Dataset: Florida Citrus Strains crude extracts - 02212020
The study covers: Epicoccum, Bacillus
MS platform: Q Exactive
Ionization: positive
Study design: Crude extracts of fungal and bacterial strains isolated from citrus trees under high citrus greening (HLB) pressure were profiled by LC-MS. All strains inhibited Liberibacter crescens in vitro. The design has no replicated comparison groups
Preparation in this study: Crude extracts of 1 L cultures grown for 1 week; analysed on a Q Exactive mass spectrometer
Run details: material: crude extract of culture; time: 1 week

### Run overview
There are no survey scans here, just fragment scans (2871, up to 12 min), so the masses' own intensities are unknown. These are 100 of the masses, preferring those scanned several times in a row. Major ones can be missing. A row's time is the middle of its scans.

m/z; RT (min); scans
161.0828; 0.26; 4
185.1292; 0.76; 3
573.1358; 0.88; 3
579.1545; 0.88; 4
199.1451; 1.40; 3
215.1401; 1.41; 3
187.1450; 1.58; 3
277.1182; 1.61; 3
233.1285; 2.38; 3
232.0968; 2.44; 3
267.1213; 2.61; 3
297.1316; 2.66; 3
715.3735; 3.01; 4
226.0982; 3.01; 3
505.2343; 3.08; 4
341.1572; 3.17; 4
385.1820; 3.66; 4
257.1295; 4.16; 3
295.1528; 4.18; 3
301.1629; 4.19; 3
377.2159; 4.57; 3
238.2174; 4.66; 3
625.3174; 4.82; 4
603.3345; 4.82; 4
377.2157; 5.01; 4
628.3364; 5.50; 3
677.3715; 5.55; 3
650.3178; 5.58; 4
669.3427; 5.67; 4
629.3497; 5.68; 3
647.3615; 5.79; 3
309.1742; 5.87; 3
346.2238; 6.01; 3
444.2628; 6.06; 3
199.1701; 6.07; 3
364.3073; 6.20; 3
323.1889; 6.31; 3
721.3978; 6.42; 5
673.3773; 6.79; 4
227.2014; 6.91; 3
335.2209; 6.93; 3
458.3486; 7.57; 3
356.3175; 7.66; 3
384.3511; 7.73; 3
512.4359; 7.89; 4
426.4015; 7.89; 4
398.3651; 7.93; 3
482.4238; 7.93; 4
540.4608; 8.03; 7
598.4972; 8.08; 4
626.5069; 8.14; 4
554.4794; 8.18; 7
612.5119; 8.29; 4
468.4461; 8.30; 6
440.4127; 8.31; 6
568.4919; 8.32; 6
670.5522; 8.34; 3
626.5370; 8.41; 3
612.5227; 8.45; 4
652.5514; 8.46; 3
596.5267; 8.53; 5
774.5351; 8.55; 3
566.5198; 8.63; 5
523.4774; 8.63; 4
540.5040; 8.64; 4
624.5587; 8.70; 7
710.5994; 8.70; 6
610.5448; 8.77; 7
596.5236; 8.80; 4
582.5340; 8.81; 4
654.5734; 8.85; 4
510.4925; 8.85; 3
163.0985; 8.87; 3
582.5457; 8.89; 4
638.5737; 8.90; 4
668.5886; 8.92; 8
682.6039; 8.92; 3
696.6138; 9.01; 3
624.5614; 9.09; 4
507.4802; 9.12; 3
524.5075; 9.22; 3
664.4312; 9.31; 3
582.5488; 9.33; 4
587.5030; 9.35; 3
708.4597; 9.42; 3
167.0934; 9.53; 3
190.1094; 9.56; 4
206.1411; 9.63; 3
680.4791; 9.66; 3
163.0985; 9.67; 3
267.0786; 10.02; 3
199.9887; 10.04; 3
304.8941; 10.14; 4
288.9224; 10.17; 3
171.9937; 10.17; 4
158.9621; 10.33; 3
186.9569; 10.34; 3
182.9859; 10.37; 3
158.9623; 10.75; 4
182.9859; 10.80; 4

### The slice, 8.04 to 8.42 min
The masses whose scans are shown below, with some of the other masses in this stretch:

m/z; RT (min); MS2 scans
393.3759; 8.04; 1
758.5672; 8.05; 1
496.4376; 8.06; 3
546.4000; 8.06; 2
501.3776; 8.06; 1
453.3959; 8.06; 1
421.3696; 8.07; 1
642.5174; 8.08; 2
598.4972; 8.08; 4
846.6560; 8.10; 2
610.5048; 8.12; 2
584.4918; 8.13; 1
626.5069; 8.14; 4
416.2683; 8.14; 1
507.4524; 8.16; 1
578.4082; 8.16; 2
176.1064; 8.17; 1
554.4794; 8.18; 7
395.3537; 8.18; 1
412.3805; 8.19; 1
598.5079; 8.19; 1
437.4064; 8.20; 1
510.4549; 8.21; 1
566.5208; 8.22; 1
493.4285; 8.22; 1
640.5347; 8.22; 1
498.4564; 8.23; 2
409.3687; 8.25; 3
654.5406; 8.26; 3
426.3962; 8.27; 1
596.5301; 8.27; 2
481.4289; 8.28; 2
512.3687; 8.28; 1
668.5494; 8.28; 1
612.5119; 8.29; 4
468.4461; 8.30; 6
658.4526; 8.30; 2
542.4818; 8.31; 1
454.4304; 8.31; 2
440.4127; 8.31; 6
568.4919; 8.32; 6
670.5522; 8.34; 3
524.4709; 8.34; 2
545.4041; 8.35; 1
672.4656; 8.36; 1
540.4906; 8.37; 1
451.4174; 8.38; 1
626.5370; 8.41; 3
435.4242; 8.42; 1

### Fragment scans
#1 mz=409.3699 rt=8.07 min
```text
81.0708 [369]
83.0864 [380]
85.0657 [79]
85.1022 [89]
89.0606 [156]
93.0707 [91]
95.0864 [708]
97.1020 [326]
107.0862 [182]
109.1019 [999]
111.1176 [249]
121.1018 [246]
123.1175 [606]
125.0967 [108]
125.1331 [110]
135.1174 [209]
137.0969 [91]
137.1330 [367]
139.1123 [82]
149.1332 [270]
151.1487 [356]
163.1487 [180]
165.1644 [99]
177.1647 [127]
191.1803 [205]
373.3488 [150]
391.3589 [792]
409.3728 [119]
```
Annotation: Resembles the [M+H]+ spectrum of FA 22:1 (m/z 339.3258); the precursor differs by +C4H6O. 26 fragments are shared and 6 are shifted. That gives C26H48O3 ([M+H]+). The scaffold is a hypothesis.
Annotated peaks:
  m/z 81.0708 C6H9+
  m/z 83.0864 C6H11+
  m/z 85.0657 C5H9O+
  m/z 85.1022 C6H13+
  m/z 93.0707 C7H9+
  m/z 95.0864 C7H11+
  m/z 97.1020 C7H13+
  m/z 107.0862 C8H11+
  m/z 109.1019 C8H13+
  m/z 111.1176 C8H15+
  m/z 121.1018 C9H13+
  m/z 123.1175 C9H15+
  m/z 125.0967 C8H13O+
  m/z 125.1331 C9H17+
  m/z 135.1174 C10H15+
  m/z 137.0969 C9H13O+
  m/z 137.1330 C10H17+
  m/z 139.1123 C9H15O+
  m/z 149.1332 C11H17+
  m/z 151.1487 C11H19+
  m/z 163.1487 C12H19+
  m/z 165.1644 C12H21+
  m/z 177.1647 C13H21+
  m/z 191.1803 C14H23+
  m/z 373.3488 C26H45O+ loss of 2 H2O
  m/z 391.3589 C26H47O2+ loss of H2O
  m/z 409.3728 C26H49O3+ (precursor)

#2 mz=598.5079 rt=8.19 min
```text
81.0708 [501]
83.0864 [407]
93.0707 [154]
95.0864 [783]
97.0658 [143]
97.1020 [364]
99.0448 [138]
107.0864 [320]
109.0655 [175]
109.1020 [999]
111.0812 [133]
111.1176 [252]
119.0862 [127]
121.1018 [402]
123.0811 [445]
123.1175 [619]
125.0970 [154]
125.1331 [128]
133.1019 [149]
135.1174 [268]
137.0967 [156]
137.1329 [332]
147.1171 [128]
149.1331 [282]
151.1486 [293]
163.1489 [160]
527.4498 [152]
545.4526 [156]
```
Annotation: Tentative formulas, best first: C35H68NO6+, score 0.57. The first would be C35H64O6 as [M+NH4]+. Under C35H68NO6+: assigned ions: 527.4498 C35H59O3+, 163.1489 C12H19+, 151.1486 C11H19+, 149.1331 C11H17+, 147.1171 C11H15+, 137.1329 C10H17+, 137.0967 C9H13O+, 135.1174 C10H15+, 133.1019 C10H13+, 125.1331 C9H17+, 125.0970 C8H13O+, 123.1175 C9H15+, 123.0811 C8H11O+, 121.1018 C9H13+, 119.0862 C9H11+, 111.1176 C8H15+, 111.0812 C7H11O+, 109.1020 C8H13+, 109.0655 C7H9O+, 107.0864 C8H11+, 99.0448 C5H7O2+, 97.1020 C7H13+, 97.0658 C6H9O+, 95.0864 C7H11+, 93.0707 C7H9+, 83.0864 C6H11+, 81.0708 C6H9+.

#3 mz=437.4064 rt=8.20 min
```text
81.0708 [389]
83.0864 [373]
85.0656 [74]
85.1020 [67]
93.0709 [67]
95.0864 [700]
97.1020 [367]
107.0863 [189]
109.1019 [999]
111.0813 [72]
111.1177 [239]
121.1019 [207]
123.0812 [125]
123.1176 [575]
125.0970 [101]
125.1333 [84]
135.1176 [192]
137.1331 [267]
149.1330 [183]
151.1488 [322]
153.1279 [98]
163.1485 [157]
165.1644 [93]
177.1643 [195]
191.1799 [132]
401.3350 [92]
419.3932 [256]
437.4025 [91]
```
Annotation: By mass alone: 165.1644 C12H21+, 163.1485 C12H19+, 153.1279 C10H17O+, 151.1488 C11H19+, 149.1330 C11H17+, 137.1331 C10H17+, 135.1176 C10H15+, 125.1333 C9H17+, 125.0970 C8H13O+, 123.1176 C9H15+, 123.0812 C8H11O+, 121.1019 C9H13+, 111.1177 C8H15+, 111.0813 C7H11O+, 109.1019 C8H13+, 107.0863 C8H11+, 97.1020 C7H13+, 95.0864 C7H11+, 93.0709 C7H9+, 85.1020 C6H13+, 85.0656 C5H9O+, 83.0864 C6H11+, 81.0708 C6H9+.

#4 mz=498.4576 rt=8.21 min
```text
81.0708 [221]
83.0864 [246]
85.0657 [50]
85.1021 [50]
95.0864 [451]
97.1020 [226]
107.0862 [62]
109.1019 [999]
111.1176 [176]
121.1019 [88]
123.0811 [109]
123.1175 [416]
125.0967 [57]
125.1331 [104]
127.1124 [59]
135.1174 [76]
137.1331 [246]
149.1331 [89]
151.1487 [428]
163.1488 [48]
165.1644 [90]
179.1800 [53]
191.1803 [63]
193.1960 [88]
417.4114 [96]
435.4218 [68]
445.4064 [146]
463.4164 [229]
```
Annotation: By mass alone: 165.1644 C12H21+, 151.1487 C11H19+, 149.1331 C11H17+, 137.1331 C10H17+, 135.1174 C10H15+, 127.1124 C8H15O+, 125.1331 C9H17+, 125.0967 C8H13O+, 123.1175 C9H15+, 123.0811 C8H11O+, 121.1019 C9H13+, 111.1176 C8H15+, 109.1019 C8H13+, 107.0862 C8H11+, 97.1020 C7H13+, 95.0864 C7H11+, 85.1021 C6H13+, 83.0864 C6H11+, 81.0708 C6H9+.

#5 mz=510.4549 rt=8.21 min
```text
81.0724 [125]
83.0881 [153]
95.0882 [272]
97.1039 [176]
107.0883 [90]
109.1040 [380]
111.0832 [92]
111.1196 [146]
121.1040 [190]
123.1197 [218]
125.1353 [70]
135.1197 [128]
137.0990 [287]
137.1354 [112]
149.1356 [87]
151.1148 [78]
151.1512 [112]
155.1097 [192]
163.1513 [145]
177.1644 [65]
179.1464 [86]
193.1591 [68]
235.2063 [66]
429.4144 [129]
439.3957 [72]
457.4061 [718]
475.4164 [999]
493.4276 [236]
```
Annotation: Best ion formula, uncertain: C31H60NO4+. Much of the strong signal is not assigned to this ion.

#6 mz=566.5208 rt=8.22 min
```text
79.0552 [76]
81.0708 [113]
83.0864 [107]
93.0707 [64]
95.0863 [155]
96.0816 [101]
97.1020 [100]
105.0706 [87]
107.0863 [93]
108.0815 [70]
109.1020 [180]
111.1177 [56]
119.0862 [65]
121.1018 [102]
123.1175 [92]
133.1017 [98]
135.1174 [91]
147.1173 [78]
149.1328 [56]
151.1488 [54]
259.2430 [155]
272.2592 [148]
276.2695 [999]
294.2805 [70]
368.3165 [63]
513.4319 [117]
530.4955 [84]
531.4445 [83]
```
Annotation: By mass alone: 151.1488 C11H19+, 149.1328 C11H17+, 147.1173 C11H15+, 135.1174 C10H15+, 133.1017 C10H13+, 123.1175 C9H15+, 121.1018 C9H13+, 119.0862 C9H11+, 111.1177 C8H15+, 109.1020 C8H13+, 108.0815 C7H10N+, 107.0863 C8H11+, 105.0706 C8H9+, 97.1020 C7H13+, 96.0816 C6H10N+, 95.0863 C7H11+, 93.0707 C7H9+, 83.0864 C6H11+, 81.0708 C6H9+, 79.0552 C6H7+.

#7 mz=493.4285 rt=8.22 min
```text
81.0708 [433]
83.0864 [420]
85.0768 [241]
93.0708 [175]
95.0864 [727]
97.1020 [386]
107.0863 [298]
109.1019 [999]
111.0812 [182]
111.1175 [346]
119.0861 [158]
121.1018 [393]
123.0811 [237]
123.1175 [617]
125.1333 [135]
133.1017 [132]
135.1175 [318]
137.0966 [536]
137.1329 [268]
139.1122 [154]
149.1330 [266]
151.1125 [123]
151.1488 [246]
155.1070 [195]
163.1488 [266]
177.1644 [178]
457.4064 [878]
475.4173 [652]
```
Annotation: The ion is C31H57O4+. (p = 0.99).
Annotated peaks:
  m/z 81.0708 C6H9+
  m/z 83.0864 C6H11+
  m/z 93.0708 C7H9+
  m/z 95.0864 C7H11+
  m/z 97.1020 C7H13+
  m/z 107.0863 C8H11+
  m/z 109.1019 C8H13+
  m/z 111.0812 C7H11O+
  m/z 111.1175 C8H15+
  m/z 119.0861 C9H11+
  m/z 121.1018 C9H13+
  m/z 123.0811 C8H11O+
  m/z 123.1175 C9H15+
  m/z 125.1333 C9H17+
  m/z 133.1017 C10H13+
  m/z 135.1175 C10H15+
  m/z 137.0966 C9H13O+
  m/z 137.1329 C10H17+
  m/z 139.1122 C9H15O+
  m/z 149.1330 C11H17+
  m/z 151.1125 C10H15O+
  m/z 151.1488 C11H19+
  m/z 155.1070 C9H15O2+
  m/z 163.1488 C12H19+
  m/z 177.1644 C13H21+
  m/z 457.4064 C31H53O2+ loss of 2 H2O
  m/z 475.4173 C31H55O3+ loss of H2O

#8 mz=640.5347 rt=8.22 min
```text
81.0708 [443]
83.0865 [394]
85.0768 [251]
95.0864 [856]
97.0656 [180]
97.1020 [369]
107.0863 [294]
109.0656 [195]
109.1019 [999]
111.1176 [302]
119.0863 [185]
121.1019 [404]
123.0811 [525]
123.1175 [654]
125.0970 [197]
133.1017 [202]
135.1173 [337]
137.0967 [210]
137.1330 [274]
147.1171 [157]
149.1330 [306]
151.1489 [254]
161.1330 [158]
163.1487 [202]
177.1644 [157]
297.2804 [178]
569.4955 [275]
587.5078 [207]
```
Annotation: By mass alone: 163.1487 C12H19+, 161.1330 C12H17+, 151.1489 C11H19+, 149.1330 C11H17+, 147.1171 C11H15+, 137.1330 C10H17+, 137.0967 C9H13O+, 135.1173 C10H15+, 133.1017 C10H13+, 125.0970 C8H13O+, 123.1175 C9H15+, 123.0811 C8H11O+, 121.1019 C9H13+, 119.0863 C9H11+, 111.1176 C8H15+, 109.1019 C8H13+, 109.0656 C7H9O+, 107.0863 C8H11+, 97.1020 C7H13+, 97.0656 C6H9O+, 95.0864 C7H11+, 85.0768 C4H9N2+, 83.0865 C6H11+, 81.0708 C6H9+. Tentative formulas, best first: C41H70NO4+, score 0.37.

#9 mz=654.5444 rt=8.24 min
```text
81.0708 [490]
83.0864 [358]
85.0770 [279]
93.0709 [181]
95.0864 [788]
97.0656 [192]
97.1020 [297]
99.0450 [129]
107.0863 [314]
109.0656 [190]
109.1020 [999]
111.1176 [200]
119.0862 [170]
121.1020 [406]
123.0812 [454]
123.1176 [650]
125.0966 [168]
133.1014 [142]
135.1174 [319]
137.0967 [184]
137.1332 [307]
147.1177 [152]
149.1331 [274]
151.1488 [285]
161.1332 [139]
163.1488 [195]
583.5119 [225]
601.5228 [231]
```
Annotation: By mass alone: 163.1488 C12H19+, 161.1332 C12H17+, 151.1488 C11H19+, 149.1331 C11H17+, 147.1177 C11H15+, 137.1332 C10H17+, 137.0967 C9H13O+, 135.1174 C10H15+, 133.1014 C10H13+, 125.0966 C8H13O+, 123.1176 C9H15+, 123.0812 C8H11O+, 121.1020 C9H13+, 119.0862 C9H11+, 111.1176 C8H15+, 109.1020 C8H13+, 109.0656 C7H9O+, 107.0863 C8H11+, 99.0450 C5H7O2+, 97.1020 C7H13+, 97.0656 C6H9O+, 95.0864 C7H11+, 93.0709 C7H9+, 85.0770 C4H9N2+, 83.0864 C6H11+, 81.0708 C6H9+. Tentative formulas, best first: C37H72N3O6+, score 0.20.

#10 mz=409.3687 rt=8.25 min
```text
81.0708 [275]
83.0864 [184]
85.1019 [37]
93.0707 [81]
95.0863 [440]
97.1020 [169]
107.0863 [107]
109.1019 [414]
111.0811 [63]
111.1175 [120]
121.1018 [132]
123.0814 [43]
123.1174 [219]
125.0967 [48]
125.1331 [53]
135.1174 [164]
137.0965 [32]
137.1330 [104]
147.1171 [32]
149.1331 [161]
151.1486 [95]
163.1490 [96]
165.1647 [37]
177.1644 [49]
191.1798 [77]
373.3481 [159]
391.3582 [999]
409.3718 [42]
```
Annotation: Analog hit: FA 22:1 | [M+H]+ | delta +70.0419 | +C4H6O. (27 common, 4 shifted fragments) Formula C26H48O3, [M+H]+. Treat the relationship as a lead only.
Annotated peaks:
  m/z 81.0708 C6H9+
  m/z 83.0864 C6H11+
  m/z 85.1019 C6H13+
  m/z 93.0707 C7H9+
  m/z 95.0863 C7H11+
  m/z 97.1020 C7H13+
  m/z 107.0863 C8H11+
  m/z 109.1019 C8H13+
  m/z 111.0811 C7H11O+
  m/z 111.1175 C8H15+
  m/z 121.1018 C9H13+
  m/z 123.1174 C9H15+
  m/z 125.0967 C8H13O+
  m/z 125.1331 C9H17+
  m/z 135.1174 C10H15+
  m/z 137.0965 C9H13O+
  m/z 137.1330 C10H17+
  m/z 149.1331 C11H17+
  m/z 151.1486 C11H19+
  m/z 163.1490 C12H19+
  m/z 165.1647 C12H21+
  m/z 177.1644 C13H21+
  m/z 191.1798 C14H23+
  m/z 373.3481 C26H45O+ loss of 2 H2O
  m/z 391.3582 C26H47O2+ loss of H2O
  m/z 409.3718 C26H49O3+ (precursor)

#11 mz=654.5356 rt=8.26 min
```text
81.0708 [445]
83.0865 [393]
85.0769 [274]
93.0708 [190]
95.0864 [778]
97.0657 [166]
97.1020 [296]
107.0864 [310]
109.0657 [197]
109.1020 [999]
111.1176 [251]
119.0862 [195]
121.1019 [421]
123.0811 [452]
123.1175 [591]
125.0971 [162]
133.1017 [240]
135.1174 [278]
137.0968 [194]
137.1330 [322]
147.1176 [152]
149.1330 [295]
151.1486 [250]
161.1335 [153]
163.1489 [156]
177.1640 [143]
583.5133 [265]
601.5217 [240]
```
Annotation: Best ion formula, uncertain: C42H69N3NaO+. (p = 0.54).
Annotated peaks:
  m/z 81.0708 C6H9+
  m/z 83.0865 C6H11+
  m/z 85.0769 C4H9N2+
  m/z 93.0708 C7H9+
  m/z 95.0864 C7H11+
  m/z 97.0657 C6H9O+
  m/z 97.1020 C7H13+
  m/z 107.0864 C8H11+
  m/z 109.0657 C7H9O+
  m/z 109.1020 C8H13+
  m/z 111.1176 C8H15+
  m/z 119.0862 C9H11+
  m/z 121.1019 C9H13+
  m/z 123.0811 C8H11O+
  m/z 123.1175 C9H15+
  m/z 125.0971 C8H13O+
  m/z 133.1017 C10H13+
  m/z 135.1174 C10H15+
  m/z 137.0968 C9H13O+
  m/z 137.1330 C10H17+
  m/z 147.1176 C11H15+
  m/z 149.1330 C11H17+
  m/z 151.1486 C11H19+
  m/z 161.1335 C12H17+
  m/z 163.1489 C12H19+
  m/z 177.1640 C13H21+
  m/z 601.5217 C40H68NNaO+•

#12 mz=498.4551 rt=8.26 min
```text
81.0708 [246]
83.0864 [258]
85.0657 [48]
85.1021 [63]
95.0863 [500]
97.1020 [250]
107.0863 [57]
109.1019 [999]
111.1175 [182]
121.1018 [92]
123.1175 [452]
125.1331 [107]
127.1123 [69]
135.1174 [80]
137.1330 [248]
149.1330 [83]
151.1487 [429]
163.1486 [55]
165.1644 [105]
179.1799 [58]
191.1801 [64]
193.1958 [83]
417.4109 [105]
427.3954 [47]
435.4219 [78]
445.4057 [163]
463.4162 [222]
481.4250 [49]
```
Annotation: Likely formula C30H56O4 ([M+NH4]+, ion C30H60NO4+). (p = 0.95).
Annotated peaks:
  m/z 81.0708 C6H9+
  m/z 83.0864 C6H11+
  m/z 85.0657 C5H9O+
  m/z 85.1021 C6H13+
  m/z 95.0863 C7H11+
  m/z 97.1020 C7H13+
  m/z 107.0863 C8H11+
  m/z 109.1019 C8H13+
  m/z 111.1175 C8H15+
  m/z 121.1018 C9H13+
  m/z 123.1175 C9H15+
  m/z 125.1331 C9H17+
  m/z 127.1123 C8H15O+
  m/z 135.1174 C10H15+
  m/z 137.1330 C10H17+
  m/z 149.1330 C11H17+
  m/z 151.1487 C11H19+
  m/z 163.1486 C12H19+
  m/z 165.1644 C12H21+
  m/z 179.1799 C13H23+
  m/z 191.1801 C14H23+
  m/z 193.1958 C14H25+
  m/z 417.4109 C29H53O+
  m/z 427.3954 C30H51O+
  m/z 435.4219 C29H55O2+ loss of CH5NO2
  m/z 445.4057 C30H53O2+ loss of 2 H2O + NH3
  m/z 463.4162 C30H55O3+ loss of H2O + NH3

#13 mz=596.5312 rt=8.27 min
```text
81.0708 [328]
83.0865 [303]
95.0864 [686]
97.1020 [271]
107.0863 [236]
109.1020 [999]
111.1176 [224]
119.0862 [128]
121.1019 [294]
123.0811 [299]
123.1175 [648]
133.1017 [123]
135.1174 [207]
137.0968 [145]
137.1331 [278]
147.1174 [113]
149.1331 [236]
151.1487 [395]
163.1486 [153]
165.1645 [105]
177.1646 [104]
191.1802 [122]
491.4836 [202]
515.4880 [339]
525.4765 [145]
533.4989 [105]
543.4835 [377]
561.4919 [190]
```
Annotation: By mass alone: 165.1645 C12H21+, 163.1486 C12H19+, 151.1487 C11H19+, 149.1331 C11H17+, 147.1174 C11H15+, 137.1331 C10H17+, 137.0968 C9H13O+, 135.1174 C10H15+, 133.1017 C10H13+, 123.1175 C9H15+, 123.0811 C8H11O+, 121.1019 C9H13+, 119.0862 C9H11+, 111.1176 C8H15+, 109.1020 C8H13+, 107.0863 C8H11+, 97.1020 C7H13+, 95.0864 C7H11+, 83.0865 C6H11+, 81.0708 C6H9+.

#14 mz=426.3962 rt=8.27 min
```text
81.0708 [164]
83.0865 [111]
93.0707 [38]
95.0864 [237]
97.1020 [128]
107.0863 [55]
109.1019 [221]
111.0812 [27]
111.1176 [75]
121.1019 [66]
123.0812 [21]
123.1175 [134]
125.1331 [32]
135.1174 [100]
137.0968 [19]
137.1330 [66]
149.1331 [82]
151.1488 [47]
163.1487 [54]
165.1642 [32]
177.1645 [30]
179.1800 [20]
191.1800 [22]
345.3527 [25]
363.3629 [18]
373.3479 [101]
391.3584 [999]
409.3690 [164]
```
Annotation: Comes out with scan 1, and together they fit one molecule, C26H48O3, as [M+H]+ there and [M+NH4]+ here. That would make the ion C26H52NO3+.
Annotated peaks:
  m/z 81.0708 C6H9+
  m/z 83.0865 C6H11+
  m/z 95.0864 C7H11+
  m/z 97.1020 C7H13+
  m/z 107.0863 C8H11+
  m/z 109.1019 C8H13+
  m/z 111.1176 C8H15+
  m/z 121.1019 C9H13+
  m/z 123.1175 C9H15+
  m/z 135.1174 C10H15+
  m/z 137.1330 C10H17+
  m/z 149.1331 C11H17+
  m/z 151.1488 C11H19+
  m/z 163.1487 C12H19+
  m/z 373.3479 C26H45O+ loss of 2 H2O + NH3
  m/z 391.3584 C26H47O2+ loss of H2O + NH3
  m/z 409.3690 C26H49O3+ loss of NH3

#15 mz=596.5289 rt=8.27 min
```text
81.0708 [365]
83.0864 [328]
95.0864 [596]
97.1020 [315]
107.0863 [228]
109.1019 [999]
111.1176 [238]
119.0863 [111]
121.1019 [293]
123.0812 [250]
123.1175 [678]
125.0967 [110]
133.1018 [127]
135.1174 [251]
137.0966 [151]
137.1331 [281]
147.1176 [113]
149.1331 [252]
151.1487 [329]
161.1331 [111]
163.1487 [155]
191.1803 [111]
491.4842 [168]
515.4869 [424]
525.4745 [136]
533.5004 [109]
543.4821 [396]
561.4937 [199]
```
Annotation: Likely formula C36H66O5 ([M+NH4]+, ion C36H70NO5+). (p = 0.98).
Annotated peaks:
  m/z 81.0708 C6H9+
  m/z 83.0864 C6H11+
  m/z 95.0864 C7H11+
  m/z 97.1020 C7H13+
  m/z 107.0863 C8H11+
  m/z 109.1019 C8H13+
  m/z 111.1176 C8H15+
  m/z 119.0863 C9H11+
  m/z 121.1019 C9H13+
  m/z 123.0812 C8H11O+
  m/z 123.1175 C9H15+
  m/z 125.0967 C8H13O+
  m/z 133.1018 C10H13+
  m/z 135.1174 C10H15+
  m/z 137.0966 C9H13O+
  m/z 137.1331 C10H17+
  m/z 147.1176 C11H15+
  m/z 149.1331 C11H17+
  m/z 151.1487 C11H19+
  m/z 161.1331 C12H17+
  m/z 163.1487 C12H19+
  m/z 191.1803 C14H23+
  m/z 491.4842 C33H63O2+ loss of C3H7NO3

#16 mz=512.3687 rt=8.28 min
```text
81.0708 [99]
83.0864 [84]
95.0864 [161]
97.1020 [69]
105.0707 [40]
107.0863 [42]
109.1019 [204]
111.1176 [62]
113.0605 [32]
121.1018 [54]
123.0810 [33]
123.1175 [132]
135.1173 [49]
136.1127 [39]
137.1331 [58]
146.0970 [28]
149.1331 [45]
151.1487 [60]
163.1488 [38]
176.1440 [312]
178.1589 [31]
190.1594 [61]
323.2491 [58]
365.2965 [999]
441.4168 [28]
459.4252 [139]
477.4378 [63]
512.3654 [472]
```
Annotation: By mass alone: 151.1487 C11H19+, 137.1331 C10H17+, 123.1175 C9H15+, 121.1018 C9H13+, 111.1176 C8H15+, 109.1019 C8H13+, 97.1020 C7H13+, 95.0864 C7H11+, 83.0864 C6H11+, 81.0708 C6H9+.

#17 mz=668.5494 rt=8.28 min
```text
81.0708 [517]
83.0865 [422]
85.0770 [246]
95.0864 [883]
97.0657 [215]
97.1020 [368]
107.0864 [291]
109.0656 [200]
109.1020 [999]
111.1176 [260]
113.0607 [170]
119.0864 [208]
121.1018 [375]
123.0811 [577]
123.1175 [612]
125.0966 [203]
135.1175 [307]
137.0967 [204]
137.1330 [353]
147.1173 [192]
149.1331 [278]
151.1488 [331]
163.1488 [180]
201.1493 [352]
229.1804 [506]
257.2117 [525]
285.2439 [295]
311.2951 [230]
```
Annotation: Tentative formulas, best first: C39H74NO7+, score 0.83. Under C39H74NO7+: fragments: 311.2951 C20H39O2+, 285.2439 C17H33O3+, 257.2117 C15H29O3+, 229.1804 C13H25O3+, 201.1493 C11H21O3+, 163.1488 C12H19+, 151.1488 C11H19+, 149.1331 C11H17+, 147.1173 C11H15+, 137.1330 C10H17+, 137.0967 C9H13O+, 135.1175 C10H15+, 125.0966 C8H13O+, 123.1175 C9H15+, 123.0811 C8H11O+, 121.1018 C9H13+, 119.0864 C9H11+, 113.0607 C6H9O2+, 111.1176 C8H15+, 109.1020 C8H13+, 109.0656 C7H9O+, 107.0864 C8H11+, 97.1020 C7H13+, 97.0657 C6H9O+, 95.0864 C7H11+, 83.0865 C6H11+, 81.0708 C6H9+.

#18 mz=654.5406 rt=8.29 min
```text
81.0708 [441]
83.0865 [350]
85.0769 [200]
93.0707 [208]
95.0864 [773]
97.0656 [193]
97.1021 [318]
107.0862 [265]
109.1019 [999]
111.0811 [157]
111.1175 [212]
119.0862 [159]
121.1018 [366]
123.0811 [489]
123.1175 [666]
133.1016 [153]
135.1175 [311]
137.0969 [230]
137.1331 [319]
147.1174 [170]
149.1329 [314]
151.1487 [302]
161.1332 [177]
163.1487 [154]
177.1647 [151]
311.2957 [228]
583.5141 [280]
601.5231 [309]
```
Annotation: By mass alone: 163.1487 C12H19+, 161.1332 C12H17+, 151.1487 C11H19+, 149.1329 C11H17+, 147.1174 C11H15+, 137.1331 C10H17+, 137.0969 C9H13O+, 135.1175 C10H15+, 133.1016 C10H13+, 123.1175 C9H15+, 123.0811 C8H11O+, 121.1018 C9H13+, 119.0862 C9H11+, 111.1175 C8H15+, 111.0811 C7H11O+, 109.1019 C8H13+, 107.0862 C8H11+, 97.1021 C7H13+, 97.0656 C6H9O+, 95.0864 C7H11+, 93.0707 C7H9+, 85.0769 C4H9N2+, 83.0865 C6H11+, 81.0708 C6H9+.

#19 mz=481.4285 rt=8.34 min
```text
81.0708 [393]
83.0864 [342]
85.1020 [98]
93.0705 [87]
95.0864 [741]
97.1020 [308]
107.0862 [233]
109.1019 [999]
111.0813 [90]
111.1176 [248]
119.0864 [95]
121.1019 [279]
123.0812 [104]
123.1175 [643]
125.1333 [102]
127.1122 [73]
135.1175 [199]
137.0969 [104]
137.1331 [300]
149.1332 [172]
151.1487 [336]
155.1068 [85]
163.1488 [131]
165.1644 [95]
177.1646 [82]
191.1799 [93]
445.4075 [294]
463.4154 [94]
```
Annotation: Appears at about the same time as scan 12, and the two masses fit one molecule, C30H56O4, as [M+NH4]+ there and [M+H]+ here. The ion is then C30H57O4+.
Annotated peaks:
  m/z 81.0708 C6H9+
  m/z 83.0864 C6H11+
  m/z 85.1020 C6H13+
  m/z 93.0705 C7H9+
  m/z 95.0864 C7H11+
  m/z 97.1020 C7H13+
  m/z 107.0862 C8H11+
  m/z 109.1019 C8H13+
  m/z 111.0813 C7H11O+
  m/z 111.1176 C8H15+
  m/z 119.0864 C9H11+
  m/z 121.1019 C9H13+
  m/z 123.0812 C8H11O+
  m/z 123.1175 C9H15+
  m/z 125.1333 C9H17+
  m/z 127.1122 C8H15O+
  m/z 135.1175 C10H15+
  m/z 137.0969 C9H13O+
  m/z 137.1331 C10H17+
  m/z 149.1332 C11H17+
  m/z 151.1487 C11H19+
  m/z 155.1068 C9H15O2+
  m/z 163.1488 C12H19+
  m/z 165.1644 C12H21+
  m/z 177.1646 C13H21+
  m/z 191.1799 C14H23+
  m/z 445.4075 C30H53O2+ loss of 2 H2O
  m/z 463.4154 C30H55O3+ loss of H2O

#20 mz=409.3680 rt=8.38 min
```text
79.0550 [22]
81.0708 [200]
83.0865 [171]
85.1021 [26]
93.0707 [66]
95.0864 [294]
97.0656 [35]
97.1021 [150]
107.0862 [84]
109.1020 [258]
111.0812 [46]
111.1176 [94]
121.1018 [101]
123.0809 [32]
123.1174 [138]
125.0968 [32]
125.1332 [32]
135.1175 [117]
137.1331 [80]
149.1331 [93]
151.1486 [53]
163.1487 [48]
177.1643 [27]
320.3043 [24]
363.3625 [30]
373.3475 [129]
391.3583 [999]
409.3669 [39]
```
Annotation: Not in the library, but it fragments like FA 22:1 offset by +70.0419 = +C4H6O. (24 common, 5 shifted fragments) Formula C26H48O3, [M+H]+. The link is tentative.
Annotated peaks:
  m/z 81.0708 C6H9+
  m/z 83.0865 C6H11+
  m/z 85.1021 C6H13+
  m/z 93.0707 C7H9+
  m/z 95.0864 C7H11+
  m/z 97.0656 C6H9O+
  m/z 97.1021 C7H13+
  m/z 107.0862 C8H11+
  m/z 109.1020 C8H13+
  m/z 111.0812 C7H11O+
  m/z 111.1176 C8H15+
  m/z 121.1018 C9H13+
  m/z 123.1174 C9H15+
  m/z 125.0968 C8H13O+
  m/z 125.1332 C9H17+
  m/z 135.1175 C10H15+
  m/z 137.1331 C10H17+
  m/z 149.1331 C11H17+
  m/z 151.1486 C11H19+
  m/z 163.1487 C12H19+
  m/z 177.1643 C13H21+
  m/z 373.3475 C26H45O+ loss of 2 H2O
  m/z 391.3583 C26H47O2+ loss of H2O
  m/z 409.3669 C26H49O3+ (precursor)

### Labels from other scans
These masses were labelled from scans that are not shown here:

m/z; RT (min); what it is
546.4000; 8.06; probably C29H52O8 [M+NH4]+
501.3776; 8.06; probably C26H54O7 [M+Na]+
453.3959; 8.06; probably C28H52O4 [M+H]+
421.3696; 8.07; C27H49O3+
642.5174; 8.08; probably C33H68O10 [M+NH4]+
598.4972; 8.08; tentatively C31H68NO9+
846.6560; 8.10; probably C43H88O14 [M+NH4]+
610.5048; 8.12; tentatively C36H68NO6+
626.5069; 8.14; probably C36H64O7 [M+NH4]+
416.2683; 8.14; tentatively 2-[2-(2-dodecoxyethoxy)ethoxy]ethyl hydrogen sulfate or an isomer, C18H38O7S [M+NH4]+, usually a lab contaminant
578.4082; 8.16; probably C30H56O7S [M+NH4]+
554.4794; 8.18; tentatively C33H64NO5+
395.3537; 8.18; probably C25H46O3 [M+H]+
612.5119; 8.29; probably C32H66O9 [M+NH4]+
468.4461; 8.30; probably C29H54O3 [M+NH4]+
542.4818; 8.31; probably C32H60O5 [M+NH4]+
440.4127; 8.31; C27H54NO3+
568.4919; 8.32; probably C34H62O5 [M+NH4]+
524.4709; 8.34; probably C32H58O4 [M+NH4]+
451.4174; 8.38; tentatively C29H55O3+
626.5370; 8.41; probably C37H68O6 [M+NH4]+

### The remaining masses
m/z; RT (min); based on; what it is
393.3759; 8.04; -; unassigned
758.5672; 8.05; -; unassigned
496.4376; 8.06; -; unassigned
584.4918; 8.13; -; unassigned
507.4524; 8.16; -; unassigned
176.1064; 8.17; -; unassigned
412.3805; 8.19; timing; probably [M+NH4]+ of the molecule that gives 395.3537 (C25H46O3)
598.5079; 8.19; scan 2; unassigned
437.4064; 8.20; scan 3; unassigned
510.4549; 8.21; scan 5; tentatively C31H60NO4+ (the spectrum may be mixed)
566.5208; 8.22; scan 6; unassigned
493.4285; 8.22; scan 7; C31H57O4+
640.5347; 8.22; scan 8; unassigned
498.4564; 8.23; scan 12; probably C30H56O4 [M+NH4]+
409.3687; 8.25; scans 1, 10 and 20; probably C26H48O3 [M+H]+
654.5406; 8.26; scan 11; tentatively C42H69N3NaO+
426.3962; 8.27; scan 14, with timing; probably [M+NH4]+ of the molecule that gives 409.3687 (C26H48O3)
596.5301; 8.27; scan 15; probably C36H66O5 [M+NH4]+
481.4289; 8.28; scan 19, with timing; probably [M+H]+ of the molecule that gives 498.4564 (C30H56O4)
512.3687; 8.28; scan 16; unassigned
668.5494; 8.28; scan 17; unassigned
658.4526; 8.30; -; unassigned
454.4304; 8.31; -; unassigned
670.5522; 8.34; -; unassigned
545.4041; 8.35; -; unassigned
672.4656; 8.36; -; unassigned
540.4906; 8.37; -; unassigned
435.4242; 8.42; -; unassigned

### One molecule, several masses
- At 8.18 min, 2 masses probably come from one molecule, C25H46O3: 395.3537 [M+H]+ and 412.3805 [M+NH4]+.
- At 8.23 min, 2 masses probably come from one molecule, C30H56O4: 498.4564 [M+NH4]+ and 481.4289 [M+H]+.
- At 8.25 min, 2 masses probably come from one molecule, C26H48O3: 409.3687 [M+H]+ and 426.3962 [M+NH4]+.